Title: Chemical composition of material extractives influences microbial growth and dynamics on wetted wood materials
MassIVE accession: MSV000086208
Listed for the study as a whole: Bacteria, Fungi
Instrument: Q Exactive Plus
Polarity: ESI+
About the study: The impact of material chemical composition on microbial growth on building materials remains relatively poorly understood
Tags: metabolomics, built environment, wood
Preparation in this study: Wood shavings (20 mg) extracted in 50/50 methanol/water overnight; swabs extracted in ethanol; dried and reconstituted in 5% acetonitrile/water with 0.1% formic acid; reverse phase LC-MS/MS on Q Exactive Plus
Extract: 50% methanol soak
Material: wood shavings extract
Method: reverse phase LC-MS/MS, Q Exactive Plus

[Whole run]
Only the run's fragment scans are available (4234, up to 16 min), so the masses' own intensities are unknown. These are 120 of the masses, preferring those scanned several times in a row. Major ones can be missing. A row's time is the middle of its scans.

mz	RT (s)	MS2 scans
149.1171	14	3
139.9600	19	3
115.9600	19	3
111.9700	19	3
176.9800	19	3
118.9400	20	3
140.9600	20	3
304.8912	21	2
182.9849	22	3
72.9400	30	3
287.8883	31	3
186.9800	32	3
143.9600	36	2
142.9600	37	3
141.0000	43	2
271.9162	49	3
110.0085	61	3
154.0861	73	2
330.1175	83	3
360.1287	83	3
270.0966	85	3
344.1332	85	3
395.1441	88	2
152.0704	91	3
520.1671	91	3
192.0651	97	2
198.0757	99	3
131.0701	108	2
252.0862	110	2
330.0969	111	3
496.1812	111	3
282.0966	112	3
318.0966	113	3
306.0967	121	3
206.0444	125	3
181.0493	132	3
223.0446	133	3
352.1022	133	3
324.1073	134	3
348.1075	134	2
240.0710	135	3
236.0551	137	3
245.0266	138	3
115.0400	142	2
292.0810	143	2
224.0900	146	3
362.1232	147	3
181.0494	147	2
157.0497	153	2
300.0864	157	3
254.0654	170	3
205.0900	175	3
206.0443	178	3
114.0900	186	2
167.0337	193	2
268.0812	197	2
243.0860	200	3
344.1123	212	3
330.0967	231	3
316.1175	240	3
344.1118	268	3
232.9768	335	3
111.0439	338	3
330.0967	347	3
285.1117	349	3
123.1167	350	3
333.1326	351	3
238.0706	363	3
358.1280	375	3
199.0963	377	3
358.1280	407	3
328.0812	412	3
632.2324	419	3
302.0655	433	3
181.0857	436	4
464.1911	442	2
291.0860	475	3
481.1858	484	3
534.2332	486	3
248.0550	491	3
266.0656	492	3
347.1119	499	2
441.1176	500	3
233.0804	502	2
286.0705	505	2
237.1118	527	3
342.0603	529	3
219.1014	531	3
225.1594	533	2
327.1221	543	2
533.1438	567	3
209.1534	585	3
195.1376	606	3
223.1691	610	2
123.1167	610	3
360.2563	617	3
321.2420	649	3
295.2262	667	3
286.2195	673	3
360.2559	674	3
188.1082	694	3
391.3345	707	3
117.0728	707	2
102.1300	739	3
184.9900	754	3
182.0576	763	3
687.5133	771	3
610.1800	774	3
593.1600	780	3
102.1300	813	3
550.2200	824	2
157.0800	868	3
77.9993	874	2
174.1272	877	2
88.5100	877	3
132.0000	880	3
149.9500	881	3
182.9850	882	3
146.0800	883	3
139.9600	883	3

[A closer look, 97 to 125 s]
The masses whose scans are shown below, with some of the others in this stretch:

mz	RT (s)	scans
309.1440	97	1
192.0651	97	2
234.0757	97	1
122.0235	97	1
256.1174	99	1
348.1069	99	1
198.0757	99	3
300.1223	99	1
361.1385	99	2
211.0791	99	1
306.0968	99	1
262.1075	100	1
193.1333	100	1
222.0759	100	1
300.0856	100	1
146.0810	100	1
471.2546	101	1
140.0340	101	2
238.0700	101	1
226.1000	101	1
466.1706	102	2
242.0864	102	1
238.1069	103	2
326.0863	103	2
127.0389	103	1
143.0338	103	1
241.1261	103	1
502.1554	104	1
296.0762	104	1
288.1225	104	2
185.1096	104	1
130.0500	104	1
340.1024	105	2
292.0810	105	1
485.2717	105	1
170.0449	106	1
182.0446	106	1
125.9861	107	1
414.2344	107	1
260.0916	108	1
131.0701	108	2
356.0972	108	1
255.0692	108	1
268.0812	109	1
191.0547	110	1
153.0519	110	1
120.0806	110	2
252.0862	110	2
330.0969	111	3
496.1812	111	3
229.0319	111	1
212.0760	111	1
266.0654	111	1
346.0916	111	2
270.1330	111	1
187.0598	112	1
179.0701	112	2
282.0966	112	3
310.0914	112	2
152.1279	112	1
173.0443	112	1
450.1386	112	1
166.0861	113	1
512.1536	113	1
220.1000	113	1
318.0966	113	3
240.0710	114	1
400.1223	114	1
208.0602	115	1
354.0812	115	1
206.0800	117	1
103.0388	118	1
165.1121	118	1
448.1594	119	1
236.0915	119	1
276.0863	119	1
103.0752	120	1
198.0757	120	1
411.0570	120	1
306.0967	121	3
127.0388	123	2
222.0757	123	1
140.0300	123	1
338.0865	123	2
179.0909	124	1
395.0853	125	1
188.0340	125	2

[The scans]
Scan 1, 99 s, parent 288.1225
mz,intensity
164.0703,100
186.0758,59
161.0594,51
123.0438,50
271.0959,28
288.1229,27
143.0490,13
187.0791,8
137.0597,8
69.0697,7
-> Formula C16H17NO4, ion [M+H]+. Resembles Tetrahydropapaveroline (Oc1ccc(CC2NCCc3cc(O)c(O)cc32)cc1O) but not peak for peak; possibly an isomer.
Annotated peaks:
  288.1229 = C16H18NO4+ precursor
  271.0959 = C16H15O4+ (NH3 lost)
  164.0703 = C9H10NO2+
  161.0594 = C10H9O2+
  143.0490 = C10H7O+
  137.0597 = C8H9O2+
  123.0438 = C7H7O2+

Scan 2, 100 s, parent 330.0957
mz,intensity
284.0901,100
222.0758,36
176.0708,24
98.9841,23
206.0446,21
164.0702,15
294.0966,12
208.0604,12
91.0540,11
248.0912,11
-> Reads as metal adduct ion.

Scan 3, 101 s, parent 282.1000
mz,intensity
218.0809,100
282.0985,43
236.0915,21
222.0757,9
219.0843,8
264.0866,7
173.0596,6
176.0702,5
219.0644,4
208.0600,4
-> Ranked ion formulas (unconfirmed): C12H17N3O3P+, score 0.21.

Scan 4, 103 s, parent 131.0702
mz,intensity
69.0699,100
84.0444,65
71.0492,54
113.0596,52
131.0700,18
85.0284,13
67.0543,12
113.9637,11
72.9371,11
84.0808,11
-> Precursor loses H2O to 113.0596, C2H6O to 85.0284, C2H4O2 to 71.0492, CH2O2 + H2O to 67.0543. Low-mass fragments fit 85.0284 C4H5O2+, 84.0444 C4H6NO+, 71.0492 C4H7O+, 69.0699 C5H9+, 67.0543 C5H7+. Commonly read as 84.0444 (glutamate or glutamine fragment), though other structures fit.

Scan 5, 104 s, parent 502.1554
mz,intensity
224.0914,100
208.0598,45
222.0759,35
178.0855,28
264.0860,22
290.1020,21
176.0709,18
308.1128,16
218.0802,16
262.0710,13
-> Ion formula probably C21H28NO13+.
Annotated peaks:
  308.1128 = C15H18NO6+
  290.1020 = C15H16NO5+
  264.0860 = C13H14NO5+
  262.0710 = C13H12NO5+
  224.0914 = C11H14NO4+
  222.0759 = C11H12NO4+
  218.0802 = C12H12NO3+
  208.0598 = C10H10NO4+
  178.0855 = C10H12NO2+
  176.0709 = C10H10NO2+

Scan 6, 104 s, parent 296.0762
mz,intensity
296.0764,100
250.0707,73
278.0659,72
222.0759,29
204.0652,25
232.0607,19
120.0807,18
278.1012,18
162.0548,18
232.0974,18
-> Ion formula C13H14NO7+; adduct and structure open.
Annotated peaks:
  296.0764 = C13H14NO7+ precursor
  278.0659 = C13H12NO6+ (H2O lost)
  250.0707 = C12H12NO5+ (CH2O2 lost)
  232.0607 = C12H10NO4+ (CH2O2 + H2O lost)
  222.0759 = C11H12NO4+ (C2H2O3 lost)
  204.0652 = C11H10NO3+ (C2H4O4 lost)
  162.0548 = C9H8NO2+
  120.0807 = C8H10N+

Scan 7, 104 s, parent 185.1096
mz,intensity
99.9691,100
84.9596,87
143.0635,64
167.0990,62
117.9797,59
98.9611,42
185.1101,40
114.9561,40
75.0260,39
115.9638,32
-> Precursor loses H2O to 167.0990, C3H6 to 143.0635.

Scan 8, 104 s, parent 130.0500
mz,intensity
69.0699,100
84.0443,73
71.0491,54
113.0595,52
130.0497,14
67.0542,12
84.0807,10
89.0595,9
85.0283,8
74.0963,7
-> C5H8NO3+; most likely C5H7NO3 as [M+H]+. No structure assigned.

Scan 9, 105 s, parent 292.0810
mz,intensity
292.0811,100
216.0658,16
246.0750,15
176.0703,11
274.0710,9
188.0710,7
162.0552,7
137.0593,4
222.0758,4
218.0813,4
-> Ion formula C14H14NO6+; adduct and structure open.
Annotated peaks:
  292.0811 = C14H14NO6+ precursor
  274.0710 = C14H12NO5+ (H2O lost)
  246.0750 = C13H12NO4+ (CH2O2 lost)
  222.0758 = C11H12NO4+ (C3H2O2 lost)
  218.0813 = C12H12NO3+ (C2H2O3 lost)
  216.0658 = C12H10NO3+ (C2H4O3 lost)
  188.0710 = C11H10NO2+
  176.0703 = C10H10NO2+
  162.0552 = C9H8NO2+
  137.0593 = C8H9O2+

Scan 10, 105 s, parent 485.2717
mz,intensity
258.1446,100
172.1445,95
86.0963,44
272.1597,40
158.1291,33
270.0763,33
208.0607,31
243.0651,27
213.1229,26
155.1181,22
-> Low-mass fragments fit 155.1181 C8H15N2O+, 86.0963 C5H12N+. Commonly read as 86.0963 (leucine or isoleucine immonium), though other structures fit.

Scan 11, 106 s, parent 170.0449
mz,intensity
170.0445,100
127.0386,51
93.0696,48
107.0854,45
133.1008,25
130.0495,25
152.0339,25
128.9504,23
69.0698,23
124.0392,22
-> Tentatively Didox, O=C(NO)c1ccc(O)c(O)c1 (C7H7NO4, [M+H]+).

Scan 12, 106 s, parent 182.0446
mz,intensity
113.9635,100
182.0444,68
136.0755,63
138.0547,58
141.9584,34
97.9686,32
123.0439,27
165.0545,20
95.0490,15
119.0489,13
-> Ion formula probably C8H8NO4+. This spectrum alone may not be enough to confirm it. Much of the strong signal is not assigned to this ion.

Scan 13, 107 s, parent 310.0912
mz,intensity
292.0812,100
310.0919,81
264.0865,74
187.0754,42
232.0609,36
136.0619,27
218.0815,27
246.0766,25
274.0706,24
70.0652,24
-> Ion formula C14H16NO7+; adduct and structure open.
Annotated peaks:
  310.0919 = C14H16NO7+ precursor
  292.0812 = C14H14NO6+ (H2O lost)
  274.0706 = C14H12NO5+ (2 H2O lost)
  264.0865 = C13H14NO5+ (CH2O2 lost)
  246.0766 = C13H12NO4+ (CH2O2 + H2O lost)
  232.0609 = C12H10NO4+ (C2H6O3 lost)
  218.0815 = C12H12NO3+ (C2H4O4 lost)
  187.0754 = C12H11O2+
  70.0652 = C4H8N+

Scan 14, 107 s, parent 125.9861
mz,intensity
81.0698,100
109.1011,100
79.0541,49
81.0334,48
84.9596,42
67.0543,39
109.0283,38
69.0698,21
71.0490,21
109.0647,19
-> Unassigned.

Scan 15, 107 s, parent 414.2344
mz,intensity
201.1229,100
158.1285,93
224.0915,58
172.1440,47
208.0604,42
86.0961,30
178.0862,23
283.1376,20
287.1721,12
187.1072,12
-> Ion formula probably C18H32N5O6+.
Annotated peaks:
  201.1229 = C9H17N2O3+
  187.1072 = C8H15N2O3+
  178.0862 = C10H12NO2+
  172.1440 = C8H18N3O+
  158.1285 = C7H16N3O+
  86.0961 = C5H12N+

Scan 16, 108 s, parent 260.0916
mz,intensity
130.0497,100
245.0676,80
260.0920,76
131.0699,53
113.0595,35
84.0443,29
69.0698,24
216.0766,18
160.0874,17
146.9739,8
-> Ion formula C14H14NO4+; adduct and structure open.
Annotated peaks:
  260.0920 = C14H14NO4+ precursor
  245.0676 = C13H11NO4+•
  216.0766 = C13H12O3+•
  160.0874 = C11H12O+•
  130.0497 = C5H8NO3+
  113.0595 = C6H9O2+
  84.0443 = C4H6NO+
  69.0698 = C5H9+

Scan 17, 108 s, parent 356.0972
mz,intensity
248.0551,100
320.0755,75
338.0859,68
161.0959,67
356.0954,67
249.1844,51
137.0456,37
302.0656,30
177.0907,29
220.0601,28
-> C15H18NO9+; most likely C15H17NO9 as [M+H]+. No structure assigned.
Annotated peaks:
  356.0954 = C15H18NO9+ precursor
  338.0859 = C15H16NO8+ (H2O lost)
  320.0755 = C15H14NO7+ (2 H2O lost)
  302.0656 = C15H12NO6+ (3 H2O lost)
  248.0551 = C12H10NO5+
  220.0601 = C11H10NO4+
  177.0907 = C11H13O2+
  161.0959 = C11H13O+

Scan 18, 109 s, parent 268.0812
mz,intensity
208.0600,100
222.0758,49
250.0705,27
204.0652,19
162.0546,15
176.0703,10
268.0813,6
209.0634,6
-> C12H14NO6+; most likely C12H13NO6 as [M+H]+. No structure assigned.
Chance of each structure for C12H13NO6 [M+H]+:
  O=C(O)CCc1cc(O)c2n(c1=O)C(C(=O)O)CC2 18%
  O=C(O)CC1NC(C(=O)O)Cc2cc(O)c(O)cc21 (in silico) 3%
  other 79%
Annotated peaks:
  268.0813 = C12H14NO6+ precursor
  250.0705 = C12H12NO5+ (H2O lost)
  222.0758 = C11H12NO4+ (CH2O2 lost)
  208.0600 = C10H10NO4+ (C2H4O2 lost)
  204.0652 = C11H10NO3+ (CH2O2 + H2O lost)
  176.0703 = C10H10NO2+ (C2H4O4 lost)
  162.0546 = C9H8NO2+

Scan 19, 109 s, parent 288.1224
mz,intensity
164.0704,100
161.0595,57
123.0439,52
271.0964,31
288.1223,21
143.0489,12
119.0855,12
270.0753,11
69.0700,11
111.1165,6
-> Neutral formula C16H17NO4 ([M+H]+); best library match Tetrahydropapaveroline, SMILES Oc1ccc(CC2NCCc3cc(O)c(O)cc32)cc1O.
Annotated peaks:
  288.1223 = C16H18NO4+ precursor
  271.0964 = C16H15O4+ (NH3 lost)
  164.0704 = C9H10NO2+ (piece *C1NCCc2cc(O)c(O)cc21)
  161.0595 = C10H9O2+
  143.0489 = C10H7O+
  123.0439 = C7H7O2+ (piece *Cc1ccc(O)c(O)c1)

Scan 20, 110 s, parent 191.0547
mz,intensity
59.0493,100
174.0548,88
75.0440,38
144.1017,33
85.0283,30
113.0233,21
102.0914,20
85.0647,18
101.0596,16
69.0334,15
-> Low-mass fragments fit 113.0233 C5H5O3+, 85.0283 C4H5O2+, 75.0440 C3H7O2+, 59.0493 C3H7O+.

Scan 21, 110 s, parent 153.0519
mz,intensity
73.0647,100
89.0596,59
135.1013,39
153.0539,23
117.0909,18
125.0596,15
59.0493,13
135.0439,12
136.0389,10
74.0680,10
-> [M+Na]+ of C6H10O3; a weak lead is Mevalolactone, CC1(O)CCOC(=O)C1 or something close to it. Another ion of the same compound would help confirm this.
Annotated peaks:
  89.0596 = C4H9O2+ (C2HNaO lost)
  73.0647 = C4H9O+ (C2HNaO2 lost)
  59.0493 = C3H7O+ (C3H3NaO2 lost)

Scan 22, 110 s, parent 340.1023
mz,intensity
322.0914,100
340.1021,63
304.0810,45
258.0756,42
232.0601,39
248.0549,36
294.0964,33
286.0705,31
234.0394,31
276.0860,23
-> [M+H]+ of C15H17NO8; a weak lead is O=C1NC2C(O)C(O)C(O)C(CO)C2c2cc3c(c(O)c21)OCO3 or something close to it.
Chance of each structure for C15H17NO8 [M+H]+:
  O=C1NC2C(O)C(O)C(O)C(CO)C2c2cc3c(c(O)c21)OCO3 10%
  other 90%
Annotated peaks:
  340.1021 = C15H18NO8+ precursor
  322.0914 = C15H16NO7+ (H2O lost)
  304.0810 = C15H14NO6+ (2 H2O lost)
  294.0964 = C14H16NO6+ (CH2O2 lost)
  286.0705 = C15H12NO5+ (3 H2O lost)
  276.0860 = C14H14NO5+ (CH2O2 + H2O lost)
  258.0756 = C14H12NO4+
  248.0549 = C12H10NO5+ (C3H8O3 lost)
  234.0394 = C11H8NO5+
  232.0601 = C12H10NO4+

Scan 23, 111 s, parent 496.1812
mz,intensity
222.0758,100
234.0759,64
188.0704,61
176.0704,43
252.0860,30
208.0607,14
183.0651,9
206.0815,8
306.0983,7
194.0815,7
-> Ion formula probably C23H30NO11+.
Annotated peaks:
  306.0983 = C15H16NO6+
  252.0860 = C12H14NO5+
  234.0759 = C12H12NO4+
  222.0758 = C11H12NO4+
  208.0607 = C10H10NO4+
  206.0815 = C11H12NO3+
  194.0815 = C10H12NO3+
  188.0704 = C11H10NO2+
  183.0651 = C9H11O4+
  176.0704 = C10H10NO2+

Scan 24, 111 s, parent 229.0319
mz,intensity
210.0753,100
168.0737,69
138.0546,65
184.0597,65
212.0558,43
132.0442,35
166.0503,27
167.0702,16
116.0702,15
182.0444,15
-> Not annotated.

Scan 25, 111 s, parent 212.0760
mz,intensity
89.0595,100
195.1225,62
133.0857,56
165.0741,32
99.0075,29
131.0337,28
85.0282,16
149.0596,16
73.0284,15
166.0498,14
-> Low-mass fragments fit 73.0284 C3H5O2+.

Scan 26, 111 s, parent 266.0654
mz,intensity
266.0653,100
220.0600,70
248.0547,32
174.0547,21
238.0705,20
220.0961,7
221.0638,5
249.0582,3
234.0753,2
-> C12H12NO6+; most likely C12H11NO6 as [M+H]+. No structure assigned.
Annotated peaks:
  266.0653 = C12H12NO6+ precursor
  248.0547 = C12H10NO5+ (H2O lost)
  238.0705 = C11H12NO5+ (CO lost)
  220.0600 = C11H10NO4+ (CH2O2 lost)
  174.0547 = C10H8NO2+ (C2H4O4 lost)

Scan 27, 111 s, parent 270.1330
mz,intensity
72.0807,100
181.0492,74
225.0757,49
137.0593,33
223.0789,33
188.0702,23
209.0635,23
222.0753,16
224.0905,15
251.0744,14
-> C13H20NO5+; most likely C13H19NO5 as [M+H]+. No structure assigned.
Chance of each structure for C13H19NO5 [M+H]+:
  2-(dimethylamino)ethyl 4-hydroxy-3,5-dimethoxybenzoate, COc1cc(C(=O)OCCN(C)C)cc(OC)c1O 11%
  COc1cc(C(=O)OC(C)N(C)C)cc(OC)c1O (in silico) 4%
  other 85%
Annotated peaks:
  225.0757 = C11H13O5+ (C2H7N lost)
  224.0905 = C11H14NO4+ (C2H6O lost)
  222.0753 = C11H12NO4+
  188.0702 = C11H10NO2+
  181.0492 = C9H9O4+ (C4H11NO lost)
  137.0593 = C8H9O2+
  72.0807 = C4H10N+

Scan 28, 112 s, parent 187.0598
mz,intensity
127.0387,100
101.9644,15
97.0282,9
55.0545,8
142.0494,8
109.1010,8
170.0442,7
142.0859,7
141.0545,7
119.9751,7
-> C8H11O5+; most likely C8H10O5 as [M+H]+. No structure assigned.
Annotated peaks:
  141.0545 = C7H9O3+ (CH2O2 lost)
  127.0387 = C6H7O3+ (C2H4O2 lost)
  97.0282 = C5H5O2+ (C3H6O3 lost)
  55.0545 = C4H7+

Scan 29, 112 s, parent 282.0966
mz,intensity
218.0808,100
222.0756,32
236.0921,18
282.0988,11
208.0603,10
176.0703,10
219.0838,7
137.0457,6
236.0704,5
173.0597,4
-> C13H16NO6+; most likely C13H15NO6 as [M+H]+. No structure assigned. Class: Carboxylic acids and derivatives.
Annotated peaks:
  282.0988 = C13H16NO6+ precursor
  236.0921 = C12H14NO4+ (CH2O2 lost)
  222.0756 = C11H12NO4+ (C2H4O2 lost)
  218.0808 = C12H12NO3+ (CH2O2 + H2O lost)
  208.0603 = C10H10NO4+ (C3H6O2 lost)
  176.0703 = C10H10NO2+
  173.0597 = C11H9O2+

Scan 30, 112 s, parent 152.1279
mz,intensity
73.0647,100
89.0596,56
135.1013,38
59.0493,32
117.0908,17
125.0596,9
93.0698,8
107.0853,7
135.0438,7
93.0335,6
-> Tentatively 2-(2-Ethoxyethoxy)ethanol, CCOCCOCCO (C6H14O3, [M+NH4]+).
Chance of each structure for C6H14O3 [M+NH4]+:
  2-(2-Ethoxyethoxy)ethanol, CCOCCOCCO 50%
  other 50%
Annotated peaks:
  135.1013 = C6H15O3+ (NH3 lost)
  117.0908 = C6H13O2+ (H2O + NH3 lost)
  89.0596 = C4H9O2+
  73.0647 = C4H9O+
  59.0493 = C3H7O+

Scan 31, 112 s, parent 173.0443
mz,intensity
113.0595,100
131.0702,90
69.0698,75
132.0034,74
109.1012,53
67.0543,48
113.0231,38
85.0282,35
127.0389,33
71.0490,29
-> Ion formula C7H9O5+; adduct and structure open.
Annotated peaks:
  127.0389 = C6H7O3+ (CH2O2 lost)
  113.0231 = C5H5O3+ (C2H4O2 lost)
  85.0282 = C4H5O2+ (C3H4O3 lost)
  71.0490 = C4H7O+
  67.0543 = C5H7+

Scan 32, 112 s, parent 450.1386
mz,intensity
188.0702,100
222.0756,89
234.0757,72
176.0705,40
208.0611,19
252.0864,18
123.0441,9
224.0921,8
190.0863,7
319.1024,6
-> Ion formula probably C21H24NO10+.
Annotated peaks:
  319.1024 = C13H19O9+
  252.0864 = C12H14NO5+
  234.0757 = C12H12NO4+
  224.0921 = C11H14NO4+
  222.0756 = C11H12NO4+
  208.0611 = C10H10NO4+
  190.0863 = C11H12NO2+
  188.0702 = C11H10NO2+
  176.0705 = C10H10NO2+
  123.0441 = C7H7O2+

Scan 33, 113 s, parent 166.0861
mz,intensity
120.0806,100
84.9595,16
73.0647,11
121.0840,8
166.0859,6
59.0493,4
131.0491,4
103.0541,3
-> Likely Phenylalanine, NC(Cc1ccccc1)C(=O)O (C9H11NO2, [M+H]+).
Chance of each structure for C9H11NO2 [M+H]+:
  Phenylalanine, NC(Cc1ccccc1)C(=O)O 86%
  other 14%
Annotated peaks:
  166.0859 = C9H12NO2+ precursor
  120.0806 = C8H10N+ phenylalanine immonium
  73.0647 = C4H9O+ (C5H3NO lost)
  59.0493 = C3H7O+

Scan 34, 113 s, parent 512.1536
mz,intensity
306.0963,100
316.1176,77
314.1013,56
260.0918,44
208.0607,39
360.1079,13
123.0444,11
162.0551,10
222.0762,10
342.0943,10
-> Low-mass fragments fit 123.0444 C7H7O2+.

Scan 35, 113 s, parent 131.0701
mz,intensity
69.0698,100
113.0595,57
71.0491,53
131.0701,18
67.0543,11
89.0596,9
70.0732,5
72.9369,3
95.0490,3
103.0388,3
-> Elutes with scan 21, and the two masses fit one molecule, C6H10O3, as [M+Na]+ there and [M+H]+ here. [M+H]+, C6H10O3, CC1(O)CCOC(=O)C1, Mevalolactone [level 2].
Annotated peaks:
  131.0701 = C6H11O3+ precursor
  113.0595 = C6H9O2+ (H2O lost)
  103.0388 = C4H7O3+ (C2H4 lost)
  95.0490 = C6H7O+ (2 H2O lost)
  89.0596 = C4H9O2+ (C2H2O lost)
  71.0491 = C4H7O+ (C2H4O2 lost)
  69.0698 = C5H9+ (CH2O3 lost)
  67.0543 = C5H7+ (CH2O2 + H2O lost)

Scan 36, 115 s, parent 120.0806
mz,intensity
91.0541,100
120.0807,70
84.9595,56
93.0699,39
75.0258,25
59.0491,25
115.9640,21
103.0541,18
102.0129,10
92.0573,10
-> Ion formula C8H10N+; adduct and structure open. May be an in-source fragment.
Annotated peaks:
  120.0807 = C8H10N+ precursor
  103.0541 = C8H7+ (NH3 lost)
  93.0699 = C7H9+ (HCN lost)
  91.0541 = C7H7+ (CH3N lost)

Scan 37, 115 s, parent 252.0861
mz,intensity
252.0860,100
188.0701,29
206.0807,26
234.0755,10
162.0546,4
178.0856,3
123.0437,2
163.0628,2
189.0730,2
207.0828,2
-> Ion formula C12H14NO5+; adduct and structure open.
Annotated peaks:
  252.0860 = C12H14NO5+ precursor
  234.0755 = C12H12NO4+ (H2O lost)
  206.0807 = C11H12NO3+ (CH2O2 lost)
  188.0701 = C11H10NO2+ (CH2O2 + H2O lost)
  178.0856 = C10H12NO2+ (C2H2O3 lost)
  162.0546 = C9H8NO2+ (C3H6O3 lost)
  123.0437 = C7H7O2+

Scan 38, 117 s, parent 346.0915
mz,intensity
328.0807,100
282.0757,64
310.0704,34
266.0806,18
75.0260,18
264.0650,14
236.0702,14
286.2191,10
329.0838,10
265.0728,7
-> C17H16NO7+; most likely C17H15NO7 as [M+H]+. No structure assigned.
Annotated peaks:
  328.0807 = C17H14NO6+ (H2O lost)
  310.0704 = C17H12NO5+ (2 H2O lost)
  282.0757 = C16H12NO4+ (CH2O2 + H2O lost)
  266.0806 = C16H12NO3+ (CH4O4 lost)
  264.0650 = C16H10NO3+
  236.0702 = C15H10NO2+

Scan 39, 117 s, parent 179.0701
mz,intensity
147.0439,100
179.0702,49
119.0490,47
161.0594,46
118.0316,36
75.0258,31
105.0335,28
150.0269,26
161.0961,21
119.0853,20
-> Ion formula C10H11O3+; adduct and structure open.
Annotated peaks:
  179.0702 = C10H11O3+ precursor
  161.0594 = C10H9O2+ (H2O lost)
  147.0439 = C9H7O2+ (CH4O lost)
  119.0490 = C8H7O+ (C2H4O2 lost)
  105.0335 = C7H5O+ (C3H6O2 lost)

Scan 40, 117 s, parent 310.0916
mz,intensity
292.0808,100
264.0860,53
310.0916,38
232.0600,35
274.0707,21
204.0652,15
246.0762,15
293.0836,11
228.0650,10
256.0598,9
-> C14H16NO7+; most likely C14H15NO7 as [M+H]+. No structure assigned.
Chance of each structure for C14H15NO7 [M+H]+:
  OC1=NC2C(O)C(O)C(O)C(O)C2c2cc3c(cc21)OCO3 11%
  OC1=NC2C(CC(O)C(O)C2O)c2cc3c(c(O)c21)OCO3 7%
  other 82%
Annotated peaks:
  310.0916 = C14H16NO7+ precursor
  292.0808 = C14H14NO6+ (H2O lost)
  274.0707 = C14H12NO5+ (2 H2O lost)
  264.0860 = C13H14NO5+ (CH2O2 lost)
  256.0598 = C14H10NO4+ (3 H2O lost)
  246.0762 = C13H12NO4+ (CH2O2 + H2O lost)
  232.0600 = C12H10NO4+ (C2H6O3 lost)
  228.0650 = C13H10NO3+
  204.0652 = C11H10NO3+

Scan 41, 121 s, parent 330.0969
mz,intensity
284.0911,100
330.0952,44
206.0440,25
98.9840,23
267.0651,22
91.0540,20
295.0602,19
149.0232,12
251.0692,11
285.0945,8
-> C17H16NO6+; most likely C17H15NO6 as [M+H]+. No structure assigned.
Annotated peaks:
  330.0952 = C17H16NO6+ precursor
  295.0602 = C17H11O5+ (H2O + NH3 lost)
  284.0911 = C16H14NO4+ (CH2O2 lost)
  267.0651 = C16H11O4+ (CH5NO2 lost)
  251.0692 = C16H11O3+ (CH5NO3 lost)
  206.0440 = C10H8NO4+
  149.0232 = C8H5O3+
  91.0540 = C7H7+

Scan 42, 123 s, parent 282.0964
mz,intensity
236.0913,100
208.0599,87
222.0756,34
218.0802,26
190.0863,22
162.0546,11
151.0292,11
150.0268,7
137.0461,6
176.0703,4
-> C13H16NO6+; most likely C13H15NO6 as [M+H]+. No structure assigned.
Annotated peaks:
  236.0913 = C12H14NO4+ (CH2O2 lost)
  222.0756 = C11H12NO4+ (C2H4O2 lost)
  218.0802 = C12H12NO3+ (CH2O2 + H2O lost)
  208.0599 = C10H10NO4+ (C3H6O2 lost)
  190.0863 = C11H12NO2+ (C2H4O4 lost)
  176.0703 = C10H10NO2+
  162.0546 = C9H8NO2+

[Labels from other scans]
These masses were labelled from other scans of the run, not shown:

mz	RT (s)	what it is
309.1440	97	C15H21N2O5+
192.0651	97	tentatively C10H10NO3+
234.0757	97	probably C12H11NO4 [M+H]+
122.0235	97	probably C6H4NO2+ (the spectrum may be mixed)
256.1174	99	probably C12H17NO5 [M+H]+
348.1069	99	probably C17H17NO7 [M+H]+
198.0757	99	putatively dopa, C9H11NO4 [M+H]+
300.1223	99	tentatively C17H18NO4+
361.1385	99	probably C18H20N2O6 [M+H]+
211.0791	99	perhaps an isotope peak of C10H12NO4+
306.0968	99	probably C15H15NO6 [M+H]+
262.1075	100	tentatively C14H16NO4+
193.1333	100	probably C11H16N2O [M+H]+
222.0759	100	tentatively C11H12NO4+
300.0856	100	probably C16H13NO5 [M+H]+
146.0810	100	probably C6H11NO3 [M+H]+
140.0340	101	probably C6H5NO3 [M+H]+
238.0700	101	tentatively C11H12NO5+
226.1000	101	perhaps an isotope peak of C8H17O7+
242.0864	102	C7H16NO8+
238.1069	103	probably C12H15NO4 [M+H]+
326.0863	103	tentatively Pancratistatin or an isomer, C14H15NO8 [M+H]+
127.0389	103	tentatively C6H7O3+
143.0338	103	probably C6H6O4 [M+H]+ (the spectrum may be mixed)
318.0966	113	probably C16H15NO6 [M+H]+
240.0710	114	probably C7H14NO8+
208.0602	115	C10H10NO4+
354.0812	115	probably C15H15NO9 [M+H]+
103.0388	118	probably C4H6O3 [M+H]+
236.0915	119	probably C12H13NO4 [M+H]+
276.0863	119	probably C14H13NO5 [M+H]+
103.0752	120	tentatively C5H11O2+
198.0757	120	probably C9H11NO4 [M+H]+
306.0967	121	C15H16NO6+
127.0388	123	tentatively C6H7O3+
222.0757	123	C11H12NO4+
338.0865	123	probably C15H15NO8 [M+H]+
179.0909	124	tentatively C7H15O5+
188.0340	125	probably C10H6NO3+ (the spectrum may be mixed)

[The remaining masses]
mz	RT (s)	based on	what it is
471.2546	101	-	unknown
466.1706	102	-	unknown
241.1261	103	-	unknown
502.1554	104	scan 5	tentatively C21H28NO13+
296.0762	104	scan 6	C13H14NO7+
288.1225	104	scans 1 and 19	putatively Tetrahydropapaveroline, C16H17NO4 [M+H]+
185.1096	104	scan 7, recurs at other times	unknown (perhaps background, or a peak's tail)
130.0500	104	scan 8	probably C5H7NO3 [M+H]+
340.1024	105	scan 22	tentatively O=C1NC2C(O)C(O)C(O)C(CO)C2c2cc3c(c(O)c21)OCO3 or an isomer, C15H17NO8 [M+H]+
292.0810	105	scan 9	C14H14NO6+
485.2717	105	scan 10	unknown
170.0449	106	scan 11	tentatively Didox, C7H7NO4 [M+H]+
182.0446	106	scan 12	tentatively C8H8NO4+ (the spectrum may be mixed)
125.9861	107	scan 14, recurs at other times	unknown (perhaps background, or a peak's tail)
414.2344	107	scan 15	tentatively C18H32N5O6+
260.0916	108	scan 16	C14H14NO4+
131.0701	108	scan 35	putatively Mevalolactone, C6H10O3 [M+H]+
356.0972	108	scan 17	probably C15H17NO9 [M+H]+
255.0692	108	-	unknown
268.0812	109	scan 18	probably C12H13NO6 [M+H]+
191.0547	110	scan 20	unknown
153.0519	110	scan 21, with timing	probably [M+Na]+ of the molecule that gives 131.0701 (putatively Mevalolactone)
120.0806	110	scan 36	C8H10N+
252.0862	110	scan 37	C12H14NO5+
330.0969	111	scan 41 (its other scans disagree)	probably C17H15NO6 [M+H]+
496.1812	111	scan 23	tentatively C23H30NO11+
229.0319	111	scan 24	unknown
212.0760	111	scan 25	unknown
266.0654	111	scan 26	probably C12H11NO6 [M+H]+
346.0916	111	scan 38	probably C17H15NO7 [M+H]+
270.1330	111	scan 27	probably C13H19NO5 [M+H]+
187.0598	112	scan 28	probably C8H10O5 [M+H]+
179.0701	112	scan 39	C10H11O3+
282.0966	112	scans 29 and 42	probably C13H15NO6 [M+H]+
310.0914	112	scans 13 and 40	probably C14H15NO7 [M+H]+
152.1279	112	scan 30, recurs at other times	tentatively 2-(2-Ethoxyethoxy)ethanol, C6H14O3 [M+NH4]+, usually a lab contaminant (perhaps background, or a peak's tail)
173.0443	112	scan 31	C7H9O5+
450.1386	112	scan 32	tentatively C21H24NO10+
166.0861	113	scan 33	likely Phenylalanine, C9H11NO2 [M+H]+
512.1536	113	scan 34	unknown
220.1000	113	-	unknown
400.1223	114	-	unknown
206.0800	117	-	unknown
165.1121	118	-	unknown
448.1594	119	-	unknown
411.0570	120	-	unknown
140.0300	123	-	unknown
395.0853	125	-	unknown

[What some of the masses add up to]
- At 108 s, 2 masses probably come from one molecule, putatively Mevalolactone (C6H10O3): 131.0701 [M+H]+ and 153.0519 [M+Na]+.